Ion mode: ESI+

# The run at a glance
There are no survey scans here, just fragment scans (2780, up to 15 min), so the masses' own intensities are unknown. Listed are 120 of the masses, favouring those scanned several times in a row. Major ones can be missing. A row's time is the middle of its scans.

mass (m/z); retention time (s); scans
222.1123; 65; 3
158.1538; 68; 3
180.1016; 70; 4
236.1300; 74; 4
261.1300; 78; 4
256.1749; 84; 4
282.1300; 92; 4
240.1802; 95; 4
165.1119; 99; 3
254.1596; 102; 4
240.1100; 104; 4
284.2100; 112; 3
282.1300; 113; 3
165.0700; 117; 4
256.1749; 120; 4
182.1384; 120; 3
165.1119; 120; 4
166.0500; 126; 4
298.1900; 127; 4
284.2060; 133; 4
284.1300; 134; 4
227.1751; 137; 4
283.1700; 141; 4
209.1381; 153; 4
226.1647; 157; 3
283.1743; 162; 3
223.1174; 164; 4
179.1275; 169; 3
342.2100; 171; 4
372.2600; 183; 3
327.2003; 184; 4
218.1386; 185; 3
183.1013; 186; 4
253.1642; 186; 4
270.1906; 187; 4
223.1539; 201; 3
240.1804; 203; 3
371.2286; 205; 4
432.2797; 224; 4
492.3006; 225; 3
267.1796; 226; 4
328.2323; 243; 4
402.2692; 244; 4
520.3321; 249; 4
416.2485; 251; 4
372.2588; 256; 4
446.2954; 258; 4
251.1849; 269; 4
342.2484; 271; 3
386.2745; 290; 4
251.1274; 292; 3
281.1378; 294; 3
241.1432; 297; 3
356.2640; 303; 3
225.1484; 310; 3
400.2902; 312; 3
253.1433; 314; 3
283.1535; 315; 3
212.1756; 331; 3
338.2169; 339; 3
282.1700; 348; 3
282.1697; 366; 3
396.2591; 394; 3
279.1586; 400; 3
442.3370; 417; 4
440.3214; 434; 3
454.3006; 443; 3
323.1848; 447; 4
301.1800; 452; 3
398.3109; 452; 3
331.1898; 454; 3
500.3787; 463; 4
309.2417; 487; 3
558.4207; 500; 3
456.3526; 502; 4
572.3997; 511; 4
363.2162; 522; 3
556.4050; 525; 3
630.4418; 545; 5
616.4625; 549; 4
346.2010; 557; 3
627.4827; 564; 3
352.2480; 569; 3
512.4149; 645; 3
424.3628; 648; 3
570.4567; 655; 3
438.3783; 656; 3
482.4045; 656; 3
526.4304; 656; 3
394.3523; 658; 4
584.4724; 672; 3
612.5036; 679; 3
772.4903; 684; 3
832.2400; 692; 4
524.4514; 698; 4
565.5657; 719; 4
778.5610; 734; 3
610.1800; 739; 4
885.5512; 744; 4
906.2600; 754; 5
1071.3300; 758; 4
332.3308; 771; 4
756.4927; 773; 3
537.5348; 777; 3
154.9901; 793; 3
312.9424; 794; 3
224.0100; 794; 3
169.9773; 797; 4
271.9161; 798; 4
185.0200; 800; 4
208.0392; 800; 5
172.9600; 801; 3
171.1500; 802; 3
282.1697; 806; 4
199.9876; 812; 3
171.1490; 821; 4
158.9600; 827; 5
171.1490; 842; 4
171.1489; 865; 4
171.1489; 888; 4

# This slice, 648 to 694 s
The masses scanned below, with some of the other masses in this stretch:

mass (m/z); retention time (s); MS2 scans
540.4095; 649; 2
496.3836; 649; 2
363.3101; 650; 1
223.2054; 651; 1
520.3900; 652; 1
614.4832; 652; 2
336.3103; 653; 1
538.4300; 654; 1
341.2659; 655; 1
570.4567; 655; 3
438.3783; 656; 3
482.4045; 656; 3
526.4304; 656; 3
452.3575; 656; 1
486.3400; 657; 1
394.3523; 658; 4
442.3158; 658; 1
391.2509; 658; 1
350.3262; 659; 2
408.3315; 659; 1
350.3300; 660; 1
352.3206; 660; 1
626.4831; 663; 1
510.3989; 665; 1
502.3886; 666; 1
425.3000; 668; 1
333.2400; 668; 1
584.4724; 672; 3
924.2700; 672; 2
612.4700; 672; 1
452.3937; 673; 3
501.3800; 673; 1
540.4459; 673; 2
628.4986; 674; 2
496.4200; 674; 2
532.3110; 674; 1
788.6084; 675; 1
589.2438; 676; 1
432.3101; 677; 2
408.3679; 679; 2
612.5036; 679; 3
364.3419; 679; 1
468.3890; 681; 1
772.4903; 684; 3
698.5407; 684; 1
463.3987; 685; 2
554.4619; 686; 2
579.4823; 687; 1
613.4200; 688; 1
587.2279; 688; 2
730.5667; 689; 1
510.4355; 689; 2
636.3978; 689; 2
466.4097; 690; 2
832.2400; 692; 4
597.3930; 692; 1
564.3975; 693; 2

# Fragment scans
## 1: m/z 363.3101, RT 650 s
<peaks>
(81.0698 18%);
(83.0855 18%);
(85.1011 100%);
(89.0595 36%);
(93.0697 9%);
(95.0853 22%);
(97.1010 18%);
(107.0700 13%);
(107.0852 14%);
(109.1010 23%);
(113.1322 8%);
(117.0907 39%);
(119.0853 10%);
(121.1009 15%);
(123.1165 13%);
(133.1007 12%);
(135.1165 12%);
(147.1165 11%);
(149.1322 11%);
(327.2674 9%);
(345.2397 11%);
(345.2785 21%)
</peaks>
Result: Ion C20H43O5+, likely [M+H]+ of C20H42O5; structure open.
Assigned peaks:
- 81.0698: C6H9+
- 83.0855: C6H11+
- 85.1011: C6H13+
- 93.0697: C7H9+
- 95.0853: C7H11+
- 97.1010: C7H13+
- 107.0700: C4H11O3+
- 107.0852: C8H11+
- 109.1010: C8H13+
- 113.1322: C8H17+
- 117.0907: C6H13O2+
- 119.0853: C9H11+
- 123.1165: C9H15+
- 135.1165: C10H15+
- 149.1322: C11H17+

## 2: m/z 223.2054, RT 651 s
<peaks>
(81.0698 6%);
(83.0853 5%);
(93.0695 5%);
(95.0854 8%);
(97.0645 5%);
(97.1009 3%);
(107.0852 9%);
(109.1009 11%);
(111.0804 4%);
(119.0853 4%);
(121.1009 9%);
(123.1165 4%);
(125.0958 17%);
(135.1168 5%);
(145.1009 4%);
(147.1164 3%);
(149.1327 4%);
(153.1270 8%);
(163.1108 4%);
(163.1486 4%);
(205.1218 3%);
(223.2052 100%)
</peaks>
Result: Ion C15H27O+, likely [M+H]+ of C15H26O; structure open.
Assigned peaks:
- 81.0698: C6H9+
- 83.0853: C6H11+
- 93.0695: C7H9+
- 95.0854: C7H11+
- 97.0645: C6H9O+
- 97.1009: C7H13+
- 107.0852: C8H11+
- 109.1009: C8H13+
- 111.0804: C7H11O+
- 119.0853: C9H11+
- 123.1165: C9H15+
- 125.0958: C8H13O+ (C7H14 lost)
- 135.1168: C10H15+ (C5H12O lost)
- 149.1327: C11H17+ (C4H10O lost)
- 153.1270: C10H17O+ (C5H10 lost)
- 163.1486: C12H19+ (C3H8O lost)
- 223.2052: precursor

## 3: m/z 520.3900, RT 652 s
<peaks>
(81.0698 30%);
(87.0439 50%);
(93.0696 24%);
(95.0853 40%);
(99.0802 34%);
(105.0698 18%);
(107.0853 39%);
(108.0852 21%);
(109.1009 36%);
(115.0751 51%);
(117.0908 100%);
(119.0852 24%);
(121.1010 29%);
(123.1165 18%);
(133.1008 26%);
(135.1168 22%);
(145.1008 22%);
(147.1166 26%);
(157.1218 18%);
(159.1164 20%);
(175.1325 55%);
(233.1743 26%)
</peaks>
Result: Low-mass fragments fit 157.1218 C9H17O2+, 135.1168 C10H15+, 123.1165 C9H15+, 119.0852 C9H11+, 117.0908 C6H13O2+, 115.0751 C6H11O2+, 109.1009 C8H13+, 107.0853 C8H11+, 105.0698 C8H9+, 99.0802 C6H11O+, 95.0853 C7H11+, 93.0696 C7H9+, 87.0439 C4H7O2+, 81.0698 C6H9+.

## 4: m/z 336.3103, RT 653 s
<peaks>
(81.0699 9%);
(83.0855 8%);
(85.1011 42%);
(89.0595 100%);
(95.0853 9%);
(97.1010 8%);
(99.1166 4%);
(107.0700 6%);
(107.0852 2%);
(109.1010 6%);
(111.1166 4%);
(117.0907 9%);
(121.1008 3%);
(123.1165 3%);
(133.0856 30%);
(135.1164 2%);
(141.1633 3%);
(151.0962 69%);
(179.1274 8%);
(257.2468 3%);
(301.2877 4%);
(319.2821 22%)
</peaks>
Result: Likely Triethylene Glycol Monododecyl Ether, CCCCCCCCCCCCOCCOCCOCCO or a close isomer (C18H38O4, [M+NH4]+).
Assigned peaks:
- 81.0699: C6H9+
- 83.0855: C6H11+
- 85.1011: C6H13+
- 95.0853: C7H11+
- 97.1010: C7H13+
- 99.1166: C7H15+
- 107.0700: C4H11O3+
- 109.1010: C8H13+
- 111.1166: C8H15+
- 117.0907: C6H13O2+
- 151.0962: C6H15O4+
- 179.1274: C8H19O4+

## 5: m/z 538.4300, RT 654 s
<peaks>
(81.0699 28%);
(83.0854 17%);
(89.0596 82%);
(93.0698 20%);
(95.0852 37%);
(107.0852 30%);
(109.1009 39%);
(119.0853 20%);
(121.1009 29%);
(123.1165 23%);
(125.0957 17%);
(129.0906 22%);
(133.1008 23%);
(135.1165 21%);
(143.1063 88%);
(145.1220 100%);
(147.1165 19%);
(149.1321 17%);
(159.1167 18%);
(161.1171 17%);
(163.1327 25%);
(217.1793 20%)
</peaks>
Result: Best ion formula, uncertain: C28H60NO8+. This ion alone may not settle the call.
Assigned peaks:
- 81.0699: C6H9+
- 83.0854: C6H11+
- 93.0698: C7H9+
- 95.0852: C7H11+
- 107.0852: C8H11+
- 109.1009: C8H13+
- 119.0853: C9H11+
- 123.1165: C9H15+
- 125.0957: C8H13O+
- 129.0906: C7H13O2+
- 135.1165: C10H15+
- 143.1063: C8H15O2+
- 145.1220: C8H17O2+
- 149.1321: C11H17+
- 161.1171: C8H17O3+
- 163.1327: C8H19O3+
- 217.1793: C12H25O3+

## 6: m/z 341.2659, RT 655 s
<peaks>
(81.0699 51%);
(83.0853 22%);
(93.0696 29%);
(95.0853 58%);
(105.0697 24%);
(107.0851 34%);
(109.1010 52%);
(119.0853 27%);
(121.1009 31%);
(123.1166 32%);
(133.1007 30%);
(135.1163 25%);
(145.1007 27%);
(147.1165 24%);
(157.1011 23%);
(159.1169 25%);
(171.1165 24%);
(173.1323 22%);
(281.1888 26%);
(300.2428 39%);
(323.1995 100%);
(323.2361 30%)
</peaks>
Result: Comes out with scan 4, and the two masses fit one molecule, C18H38O4, as [M+NH4]+ there and [M+Na]+ here. So this ion is probably C18H38NaO4+.
Assigned peaks:
- 81.0699: C6H9+
- 83.0853: C6H11+
- 93.0696: C7H9+
- 95.0853: C7H11+
- 105.0697: C8H9+
- 107.0851: C8H11+
- 109.1010: C8H13+
- 119.0853: C9H11+
- 123.1166: C9H15+
- 135.1163: C10H15+

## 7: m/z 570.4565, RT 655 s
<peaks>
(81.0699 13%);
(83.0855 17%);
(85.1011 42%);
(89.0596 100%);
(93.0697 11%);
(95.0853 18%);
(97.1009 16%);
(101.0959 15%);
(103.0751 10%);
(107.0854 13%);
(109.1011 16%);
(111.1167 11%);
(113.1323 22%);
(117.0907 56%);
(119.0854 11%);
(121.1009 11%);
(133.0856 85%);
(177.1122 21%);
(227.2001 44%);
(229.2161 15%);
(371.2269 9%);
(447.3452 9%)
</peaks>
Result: Best ion formula, uncertain: C29H64NO9+. This scan alone may not settle the call.
Assigned peaks:
- 81.0699: C6H9+
- 83.0855: C6H11+
- 85.1011: C6H13+
- 89.0596: C4H9O2+
- 93.0697: C7H9+
- 95.0853: C7H11+
- 97.1009: C7H13+
- 101.0959: C6H13O+
- 103.0751: C5H11O2+
- 107.0854: C8H11+
- 109.1011: C8H13+
- 111.1167: C8H15+
- 113.1323: C8H17+
- 117.0907: C6H13O2+
- 119.0854: C9H11+
- 177.1122: C8H17O4+
- 227.2001: C14H27O2+
- 229.2161: C14H29O2+
- 371.2269: C16H35O9+

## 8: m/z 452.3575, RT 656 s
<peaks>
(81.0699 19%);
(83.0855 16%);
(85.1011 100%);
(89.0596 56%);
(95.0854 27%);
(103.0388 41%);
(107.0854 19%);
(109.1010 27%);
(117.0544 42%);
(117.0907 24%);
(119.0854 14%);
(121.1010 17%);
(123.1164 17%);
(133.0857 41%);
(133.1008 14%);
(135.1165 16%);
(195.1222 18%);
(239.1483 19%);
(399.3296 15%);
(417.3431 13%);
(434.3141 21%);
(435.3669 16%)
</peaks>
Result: Ion C23H50NO7+, likely [M+NH4]+ of C23H46O7; structure open. Class: Carboxylic acids and derivatives. This scan alone may not settle the call.
Assigned peaks:
- 81.0699: C6H9+
- 83.0855: C6H11+
- 85.1011: C6H13+
- 89.0596: C4H9O2+
- 95.0854: C7H11+
- 103.0388: C4H7O3+
- 107.0854: C8H11+
- 109.1010: C8H13+
- 117.0544: C5H9O3+
- 117.0907: C6H13O2+
- 119.0854: C9H11+
- 123.1164: C9H15+
- 135.1165: C10H15+
- 195.1222: C8H19O5+
- 239.1483: C10H23O6+
Candidates for C23H46O7 [M+NH4]+, with the chance of each:
- C=CCCCCCCCCCOCCOCCOCCOCCOCCOCCO 7%
- CCCCCCCCCCCCOCCOCCOCCOCCOCCOC=O (in silico) 7%
- not listed 86%

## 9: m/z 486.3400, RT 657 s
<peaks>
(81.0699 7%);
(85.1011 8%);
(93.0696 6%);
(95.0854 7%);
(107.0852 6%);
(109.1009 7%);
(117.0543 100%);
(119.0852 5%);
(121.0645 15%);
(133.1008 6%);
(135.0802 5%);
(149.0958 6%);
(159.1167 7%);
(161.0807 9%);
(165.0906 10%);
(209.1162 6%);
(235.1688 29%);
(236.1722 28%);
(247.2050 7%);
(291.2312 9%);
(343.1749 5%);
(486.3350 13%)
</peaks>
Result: [M+NH4]+ of C26H44O7; a weak lead is CCCCCCCCCc1ccc(OCCOCCOCCOCCOCC(=O)OC)cc1 or something close to it.
Assigned peaks:
- 81.0699: C6H9+
- 85.1011: C6H13+
- 93.0696: C7H9+
- 95.0854: C7H11+
- 107.0852: C8H11+
- 109.1009: C8H13+
- 117.0543: C5H9O3+
- 119.0852: C9H11+
- 121.0645: C8H9O+
- 135.0802: C9H11O+
- 149.0958: C10H13O+
- 161.0807: C7H13O4+
- 165.0906: C10H13O2+
- 209.1162: C12H17O3+
- 235.1688: C15H23O2+
- 247.2050: C17H27O+
- 291.2312: C19H31O2+
- 343.1749: C17H27O7+

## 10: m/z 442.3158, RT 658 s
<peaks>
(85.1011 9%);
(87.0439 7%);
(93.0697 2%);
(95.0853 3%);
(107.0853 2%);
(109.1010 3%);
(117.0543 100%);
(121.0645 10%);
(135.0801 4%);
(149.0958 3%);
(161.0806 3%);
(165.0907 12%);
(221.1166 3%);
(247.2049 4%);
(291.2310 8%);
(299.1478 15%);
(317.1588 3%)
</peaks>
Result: [M+NH4]+ of C24H40O6; a weak lead is CCCCCCCCCc1ccc(OCCOCCOCCOCC(=O)OC)cc1 or something close to it. Class: Phenol ethers.
Assigned peaks:
- 85.1011: C6H13+
- 87.0439: C4H7O2+
- 117.0543: C5H9O3+
- 121.0645: C8H9O+
- 165.0907: C10H13O2+
- 291.2310: C19H31O2+
- 299.1478: C15H23O6+
Candidates for C24H40O6 [M+NH4]+, with the chance of each:
- CCCCCCCCCc1ccc(OCCOCCOCCOCC(=O)OC)cc1 43%
- CCCCCCC(C)(C)c1ccc(OCCOCCOCCOCC(=O)OC)cc1 (in silico) 4%
- not listed 53%

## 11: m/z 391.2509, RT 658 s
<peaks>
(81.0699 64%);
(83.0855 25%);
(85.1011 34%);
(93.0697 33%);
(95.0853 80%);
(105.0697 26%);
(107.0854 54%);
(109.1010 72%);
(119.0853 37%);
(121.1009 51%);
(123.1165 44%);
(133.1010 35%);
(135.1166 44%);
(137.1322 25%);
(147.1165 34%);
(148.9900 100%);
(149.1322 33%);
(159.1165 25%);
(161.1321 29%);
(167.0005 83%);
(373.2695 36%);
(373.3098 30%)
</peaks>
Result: Ion C20H39O5S+, likely [M+H]+ of C20H38O5S; structure open. This scan alone may not settle the call.
Assigned peaks:
- 81.0699: C6H9+
- 83.0855: C6H11+
- 85.1011: C6H13+
- 93.0697: C7H9+
- 95.0853: C7H11+
- 105.0697: C8H9+
- 107.0854: C8H11+
- 109.1010: C8H13+
- 119.0853: C9H11+
- 123.1165: C9H15+
- 135.1166: C10H15+
- 137.1322: C10H17+
- 148.9900: C4H5O4S+
- 149.1322: C11H17+
- 161.1321: C12H17+
- 167.0005: C4H7O5S+
Candidates for C20H38O5S [M+H]+, with the chance of each:
- CCCCC(CC)COC(=O)CS(=O)CC(=O)OCC(CC)CCCC (in silico) 9%
- bis(2-ethylhexyl) 2-hydroxysulfanylbutanedioate, CCCCC(CC)COC(=O)CC(SO)C(=O)OCC(CC)CCCC 3%
- not listed 88%

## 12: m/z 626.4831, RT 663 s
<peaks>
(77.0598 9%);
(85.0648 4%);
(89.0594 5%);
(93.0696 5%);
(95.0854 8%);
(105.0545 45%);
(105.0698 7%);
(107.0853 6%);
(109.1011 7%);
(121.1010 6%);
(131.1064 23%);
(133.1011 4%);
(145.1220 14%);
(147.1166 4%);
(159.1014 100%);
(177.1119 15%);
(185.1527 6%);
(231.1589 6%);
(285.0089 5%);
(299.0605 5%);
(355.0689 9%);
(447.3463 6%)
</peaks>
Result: Low-mass fragments fit 159.1014 C8H15O3+, 145.1220 C8H17O2+, 131.1064 C7H15O2+, 109.1011 C8H13+, 107.0853 C8H11+, 105.0698 C8H9+, 105.0545 C4H9O3+, 95.0854 C7H11+, 89.0594 C4H9O2+, 77.0598 C3H9O2+.

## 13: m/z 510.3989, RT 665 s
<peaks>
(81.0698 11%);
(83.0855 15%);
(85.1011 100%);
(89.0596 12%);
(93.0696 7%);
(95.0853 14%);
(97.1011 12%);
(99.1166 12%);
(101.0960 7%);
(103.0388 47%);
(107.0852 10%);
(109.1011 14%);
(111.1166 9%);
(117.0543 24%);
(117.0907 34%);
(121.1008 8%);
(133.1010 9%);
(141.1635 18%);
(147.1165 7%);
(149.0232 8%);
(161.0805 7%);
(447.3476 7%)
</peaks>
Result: Formula candidates: C26H56NO8+ 0.57. If right, neutral C26H52O8, [M+NH4]+. Assuming C26H56NO8+: peaks explained: 161.0805 C7H13O4+, 149.0232 C8H5O3+, 141.1635 C10H21+, 117.0907 C6H13O2+, 117.0543 C5H9O3+, 111.1166 C8H15+, 109.1011 C8H13+, 107.0852 C8H11+, 103.0388 C4H7O3+, 101.0960 C6H13O+, 99.1166 C7H15+, 97.1011 C7H13+, 95.0853 C7H11+, 93.0696 C7H9+, 89.0596 C4H9O2+, 85.1011 C6H13+, 83.0855 C6H11+, 81.0698 C6H9+.

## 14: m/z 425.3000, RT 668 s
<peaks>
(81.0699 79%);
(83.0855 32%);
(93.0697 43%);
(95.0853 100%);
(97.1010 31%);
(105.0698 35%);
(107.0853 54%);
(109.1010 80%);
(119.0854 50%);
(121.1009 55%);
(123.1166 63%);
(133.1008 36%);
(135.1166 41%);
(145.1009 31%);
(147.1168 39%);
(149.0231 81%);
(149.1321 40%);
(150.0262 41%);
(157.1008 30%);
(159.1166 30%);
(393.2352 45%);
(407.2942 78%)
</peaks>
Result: Low-mass fragments fit 157.1008 C12H13+, 149.1321 C11H17+, 135.1166 C10H15+, 123.1166 C9H15+, 119.0854 C9H11+, 109.1010 C8H13+, 107.0853 C8H11+, 105.0698 C8H9+, 97.1010 C7H13+, 95.0853 C7H11+, 93.0697 C7H9+, 83.0855 C6H11+, 81.0699 C6H9+.

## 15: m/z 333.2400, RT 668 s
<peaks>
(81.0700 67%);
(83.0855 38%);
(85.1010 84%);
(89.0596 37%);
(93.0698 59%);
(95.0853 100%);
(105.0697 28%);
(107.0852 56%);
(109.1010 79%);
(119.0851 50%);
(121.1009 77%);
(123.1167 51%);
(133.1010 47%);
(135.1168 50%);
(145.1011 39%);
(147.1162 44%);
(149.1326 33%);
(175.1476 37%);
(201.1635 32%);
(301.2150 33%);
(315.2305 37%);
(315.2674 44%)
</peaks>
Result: Best ion formula, uncertain: C21H33O3+.
Assigned peaks:
- 81.0700: C6H9+
- 83.0855: C6H11+
- 85.1010: C6H13+
- 93.0698: C7H9+
- 95.0853: C7H11+
- 105.0697: C8H9+
- 107.0852: C8H11+
- 109.1010: C8H13+
- 119.0851: C9H11+
- 123.1167: C9H15+
- 135.1168: C10H15+
- 149.1326: C11H17+
- 175.1476: C13H19+
- 201.1635: C15H21+
- 301.2150: C20H29O2+ (CH4O lost)
- 315.2305: C21H31O2+ (H2O lost)

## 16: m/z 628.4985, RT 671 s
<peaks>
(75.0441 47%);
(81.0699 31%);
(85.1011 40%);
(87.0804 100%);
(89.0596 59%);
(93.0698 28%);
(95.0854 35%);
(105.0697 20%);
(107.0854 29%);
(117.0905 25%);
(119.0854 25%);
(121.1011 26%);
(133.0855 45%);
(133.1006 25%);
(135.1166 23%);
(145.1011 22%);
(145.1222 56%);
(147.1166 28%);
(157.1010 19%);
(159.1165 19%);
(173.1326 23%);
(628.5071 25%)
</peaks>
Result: Ion C32H70NO10+, likely [M+NH4]+ of C32H66O10; structure open.
Assigned peaks:
- 75.0441: C3H7O2+
- 81.0699: C6H9+
- 85.1011: C6H13+
- 87.0804: C5H11O+
- 89.0596: C4H9O2+
- 93.0698: C7H9+
- 95.0854: C7H11+
- 105.0697: C8H9+
- 107.0854: C8H11+
- 117.0905: C6H13O2+
- 119.0854: C9H11+
- 135.1166: C10H15+
- 145.1222: C8H17O2+
- 157.1010: C12H13+
- 173.1326: C13H17+
Candidates for C32H66O10 [M+NH4]+, with the chance of each:
- CCCCCCCCCCCCCCOCCOCCOCCOCCOCCOCCOCCOCCOCCO 38%
- not listed 62%

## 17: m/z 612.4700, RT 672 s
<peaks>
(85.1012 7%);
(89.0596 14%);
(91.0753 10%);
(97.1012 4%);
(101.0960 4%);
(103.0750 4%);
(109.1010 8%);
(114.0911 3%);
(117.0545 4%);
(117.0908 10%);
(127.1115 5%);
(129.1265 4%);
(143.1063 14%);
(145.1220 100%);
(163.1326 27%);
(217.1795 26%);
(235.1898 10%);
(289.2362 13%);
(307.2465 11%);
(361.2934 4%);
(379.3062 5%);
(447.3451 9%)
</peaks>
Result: Low-mass fragments fit 163.1326 C8H19O3+, 145.1220 C8H17O2+, 143.1063 C8H15O2+, 117.0908 C6H13O2+, 109.1010 C8H13+, 91.0753 C4H11O2+, 89.0596 C4H9O2+, 85.1012 C6H13+.

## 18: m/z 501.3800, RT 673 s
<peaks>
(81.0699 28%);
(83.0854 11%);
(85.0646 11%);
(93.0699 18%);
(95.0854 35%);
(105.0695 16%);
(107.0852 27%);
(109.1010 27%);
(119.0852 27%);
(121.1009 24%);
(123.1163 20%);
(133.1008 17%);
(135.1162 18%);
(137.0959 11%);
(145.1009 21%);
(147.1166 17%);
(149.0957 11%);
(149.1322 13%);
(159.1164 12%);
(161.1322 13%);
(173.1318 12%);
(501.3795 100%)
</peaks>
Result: Low-mass fragments fit 173.1318 C13H17+, 161.1322 C12H17+, 149.1322 C11H17+, 149.0957 C10H13O+, 137.0959 C9H13O+, 135.1162 C10H15+, 123.1163 C9H15+, 119.0852 C9H11+, 109.1010 C8H13+, 107.0852 C8H11+, 105.0695 C8H9+, 95.0854 C7H11+, 93.0699 C7H9+, 85.0646 C5H9O+, 83.0854 C6H11+, 81.0699 C6H9+. Formula candidates: C29H49N4O3+ 0.21.

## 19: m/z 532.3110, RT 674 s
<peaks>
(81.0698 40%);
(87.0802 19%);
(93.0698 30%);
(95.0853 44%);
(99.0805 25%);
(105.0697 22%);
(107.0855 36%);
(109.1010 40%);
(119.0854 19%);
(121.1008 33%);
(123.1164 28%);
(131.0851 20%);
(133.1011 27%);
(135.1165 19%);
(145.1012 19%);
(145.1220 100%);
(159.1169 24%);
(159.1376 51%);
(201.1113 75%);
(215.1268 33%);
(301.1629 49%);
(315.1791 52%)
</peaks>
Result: Best ion formula, uncertain: C26H46NO10+.
Assigned peaks:
- 81.0698: C6H9+
- 87.0802: C5H11O+
- 93.0698: C7H9+
- 95.0853: C7H11+
- 99.0805: C6H11O+
- 105.0697: C8H9+
- 107.0855: C8H11+
- 109.1010: C8H13+
- 119.0854: C9H11+
- 123.1164: C9H15+
- 131.0851: C10H11+
- 135.1165: C10H15+
- 145.1220: C8H17O2+
- 159.1376: C9H19O2+
- 201.1113: C10H17O4+
- 215.1268: C11H19O4+
- 301.1629: C15H25O6+
- 315.1791: C16H27O6+

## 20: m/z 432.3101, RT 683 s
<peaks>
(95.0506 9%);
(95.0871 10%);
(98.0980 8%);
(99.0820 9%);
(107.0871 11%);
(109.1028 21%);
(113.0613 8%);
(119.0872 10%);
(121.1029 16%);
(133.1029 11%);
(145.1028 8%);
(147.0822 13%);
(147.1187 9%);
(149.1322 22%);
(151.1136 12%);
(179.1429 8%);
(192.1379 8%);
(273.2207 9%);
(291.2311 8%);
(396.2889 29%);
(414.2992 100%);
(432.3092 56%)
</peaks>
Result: Ion formula C26H42NO4+; adduct and structure open. This scan alone may not settle the call.
Assigned peaks:
- 149.1322: C11H17+
- 179.1429: C12H19O+
- 192.1379: C12H18NO+
- 273.2207: C19H29O+
- 291.2311: C19H31O2+
- 396.2889: C26H38NO2+ (2 H2O lost)
- 414.2992: C26H40NO3+ (H2O lost)
- 432.3092: precursor
Candidates for C26H43NO5 [M+H-H2O]+, with the chance of each:
- glycodeoxycholic acid, CC(CCC(=O)NCC(=O)O)C1CCC2C3CCC4CC(O)CCC4(C)C3CC(O)C12C 11%
- not listed 89%

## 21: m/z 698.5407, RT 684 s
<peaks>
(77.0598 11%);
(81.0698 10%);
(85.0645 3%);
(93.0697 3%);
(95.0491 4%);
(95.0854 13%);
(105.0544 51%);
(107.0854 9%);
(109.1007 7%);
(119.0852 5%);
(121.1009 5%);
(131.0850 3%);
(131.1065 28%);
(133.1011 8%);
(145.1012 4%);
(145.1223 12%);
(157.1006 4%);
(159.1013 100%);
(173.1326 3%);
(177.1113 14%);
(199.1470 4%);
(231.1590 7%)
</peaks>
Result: Best ion formula, uncertain: C36H76NO11+. This ion alone may not settle the call.
Assigned peaks:
- 77.0598: C3H9O2+
- 81.0698: C6H9+
- 95.0491: C6H7O+
- 95.0854: C7H11+
- 105.0544: C4H9O3+
- 107.0854: C8H11+
- 109.1007: C8H13+
- 119.0852: C9H11+
- 131.1065: C7H15O2+
- 145.1223: C8H17O2+
- 159.1013: C8H15O3+
- 177.1113: C8H17O4+
- 231.1590: C12H23O4+

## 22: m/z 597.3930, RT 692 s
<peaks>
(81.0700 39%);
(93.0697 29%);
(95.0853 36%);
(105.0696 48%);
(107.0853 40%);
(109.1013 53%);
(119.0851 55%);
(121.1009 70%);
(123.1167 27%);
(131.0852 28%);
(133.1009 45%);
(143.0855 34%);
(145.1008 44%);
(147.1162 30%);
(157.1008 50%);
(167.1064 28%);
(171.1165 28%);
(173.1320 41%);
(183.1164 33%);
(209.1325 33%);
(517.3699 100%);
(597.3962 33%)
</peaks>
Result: Ion formula C40H53O4+; adduct and structure open. Class: Prenol lipids.
Assigned peaks:
- 81.0700: C6H9+
- 93.0697: C7H9+
- 95.0853: C7H11+
- 105.0696: C8H9+
- 107.0853: C8H11+
- 109.1013: C8H13+
- 119.0851: C9H11+
- 123.1167: C9H15+
- 131.0852: C10H11+
- 143.0855: C11H11+
- 157.1008: C12H13+
- 167.1064: C10H15O2+
- 171.1165: C13H15+
- 173.1320: C13H17+
- 183.1164: C14H15+
- 209.1325: C16H17+
- 597.3962: precursor

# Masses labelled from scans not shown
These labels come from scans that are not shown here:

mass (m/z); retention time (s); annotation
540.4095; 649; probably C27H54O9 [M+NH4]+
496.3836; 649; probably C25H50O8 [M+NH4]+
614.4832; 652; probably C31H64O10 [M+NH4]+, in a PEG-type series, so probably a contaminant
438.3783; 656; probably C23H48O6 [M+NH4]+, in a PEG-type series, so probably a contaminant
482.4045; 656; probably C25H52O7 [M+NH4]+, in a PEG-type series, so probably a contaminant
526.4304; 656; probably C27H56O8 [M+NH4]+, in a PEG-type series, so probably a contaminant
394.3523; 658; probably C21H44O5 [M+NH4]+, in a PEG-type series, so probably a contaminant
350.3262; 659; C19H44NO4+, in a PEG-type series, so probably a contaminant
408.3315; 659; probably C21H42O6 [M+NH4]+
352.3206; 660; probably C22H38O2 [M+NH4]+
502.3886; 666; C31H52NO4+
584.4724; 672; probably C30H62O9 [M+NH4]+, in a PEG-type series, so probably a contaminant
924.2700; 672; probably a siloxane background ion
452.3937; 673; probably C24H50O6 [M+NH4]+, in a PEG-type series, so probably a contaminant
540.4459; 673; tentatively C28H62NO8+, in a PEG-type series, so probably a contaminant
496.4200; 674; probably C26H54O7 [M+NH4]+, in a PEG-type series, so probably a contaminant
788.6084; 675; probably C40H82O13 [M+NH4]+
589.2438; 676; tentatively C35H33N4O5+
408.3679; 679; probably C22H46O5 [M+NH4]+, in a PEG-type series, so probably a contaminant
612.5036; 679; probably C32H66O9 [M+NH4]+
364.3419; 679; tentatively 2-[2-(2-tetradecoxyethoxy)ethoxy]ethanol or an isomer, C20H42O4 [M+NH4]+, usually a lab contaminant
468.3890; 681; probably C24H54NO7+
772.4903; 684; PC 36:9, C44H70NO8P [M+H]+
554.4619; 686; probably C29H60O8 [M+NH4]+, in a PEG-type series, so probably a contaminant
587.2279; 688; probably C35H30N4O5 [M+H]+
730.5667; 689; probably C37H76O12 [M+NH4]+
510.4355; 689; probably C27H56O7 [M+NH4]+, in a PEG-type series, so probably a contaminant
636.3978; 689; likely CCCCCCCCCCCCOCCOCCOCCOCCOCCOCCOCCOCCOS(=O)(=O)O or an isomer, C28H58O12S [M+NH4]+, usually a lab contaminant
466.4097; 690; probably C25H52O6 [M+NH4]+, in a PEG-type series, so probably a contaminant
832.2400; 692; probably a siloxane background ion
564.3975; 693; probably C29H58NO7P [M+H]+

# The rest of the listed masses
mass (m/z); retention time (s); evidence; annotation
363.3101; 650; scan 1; probably C20H42O5 [M+H]+
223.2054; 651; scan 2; probably C15H26O [M+H]+
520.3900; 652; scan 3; unassigned
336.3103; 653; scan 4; likely Triethylene Glycol Monododecyl Ether or an isomer, C18H38O4 [M+NH4]+, usually a lab contaminant
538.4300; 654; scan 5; tentatively C28H60NO8+
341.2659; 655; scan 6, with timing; probably [M+Na]+ of the molecule that gives 336.3103 (likely Triethylene Glycol Monododecyl Ether or an isomer), usually a lab contaminant
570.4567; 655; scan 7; tentatively C29H64NO9+, in a PEG-type series, so probably a contaminant
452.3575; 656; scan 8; probably C23H46O7 [M+NH4]+
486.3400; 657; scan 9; tentatively CCCCCCCCCc1ccc(OCCOCCOCCOCCOCC(=O)OC)cc1 or an isomer, C26H44O7 [M+NH4]+, usually a lab contaminant
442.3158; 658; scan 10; tentatively CCCCCCCCCc1ccc(OCCOCCOCCOCC(=O)OC)cc1 or an isomer, C24H40O6 [M+NH4]+, usually a lab contaminant
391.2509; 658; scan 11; probably C20H38O5S [M+H]+
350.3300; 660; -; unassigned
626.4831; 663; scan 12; unassigned
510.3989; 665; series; probably a PEG-type polymer or detergent, one of a series 44.026 Da apart in neutral mass
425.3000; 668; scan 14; unassigned
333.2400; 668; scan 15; tentatively C21H33O3+
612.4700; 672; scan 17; unassigned
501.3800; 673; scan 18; unassigned
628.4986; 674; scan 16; probably C32H66O10 [M+NH4]+, in a PEG-type series, so probably a contaminant
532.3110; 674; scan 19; tentatively C26H46NO10+
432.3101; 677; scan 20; probably C26H42NO4+
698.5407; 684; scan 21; tentatively C36H76NO11+
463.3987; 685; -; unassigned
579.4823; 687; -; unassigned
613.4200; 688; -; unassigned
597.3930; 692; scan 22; C40H53O4+

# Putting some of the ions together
- At 653 s, 2 masses probably come from one molecule, likely Triethylene Glycol Monododecyl Ether or an isomer (C18H38O4), usually a lab contaminant: 336.3103 [M+NH4]+ and 341.2659 [M+Na]+.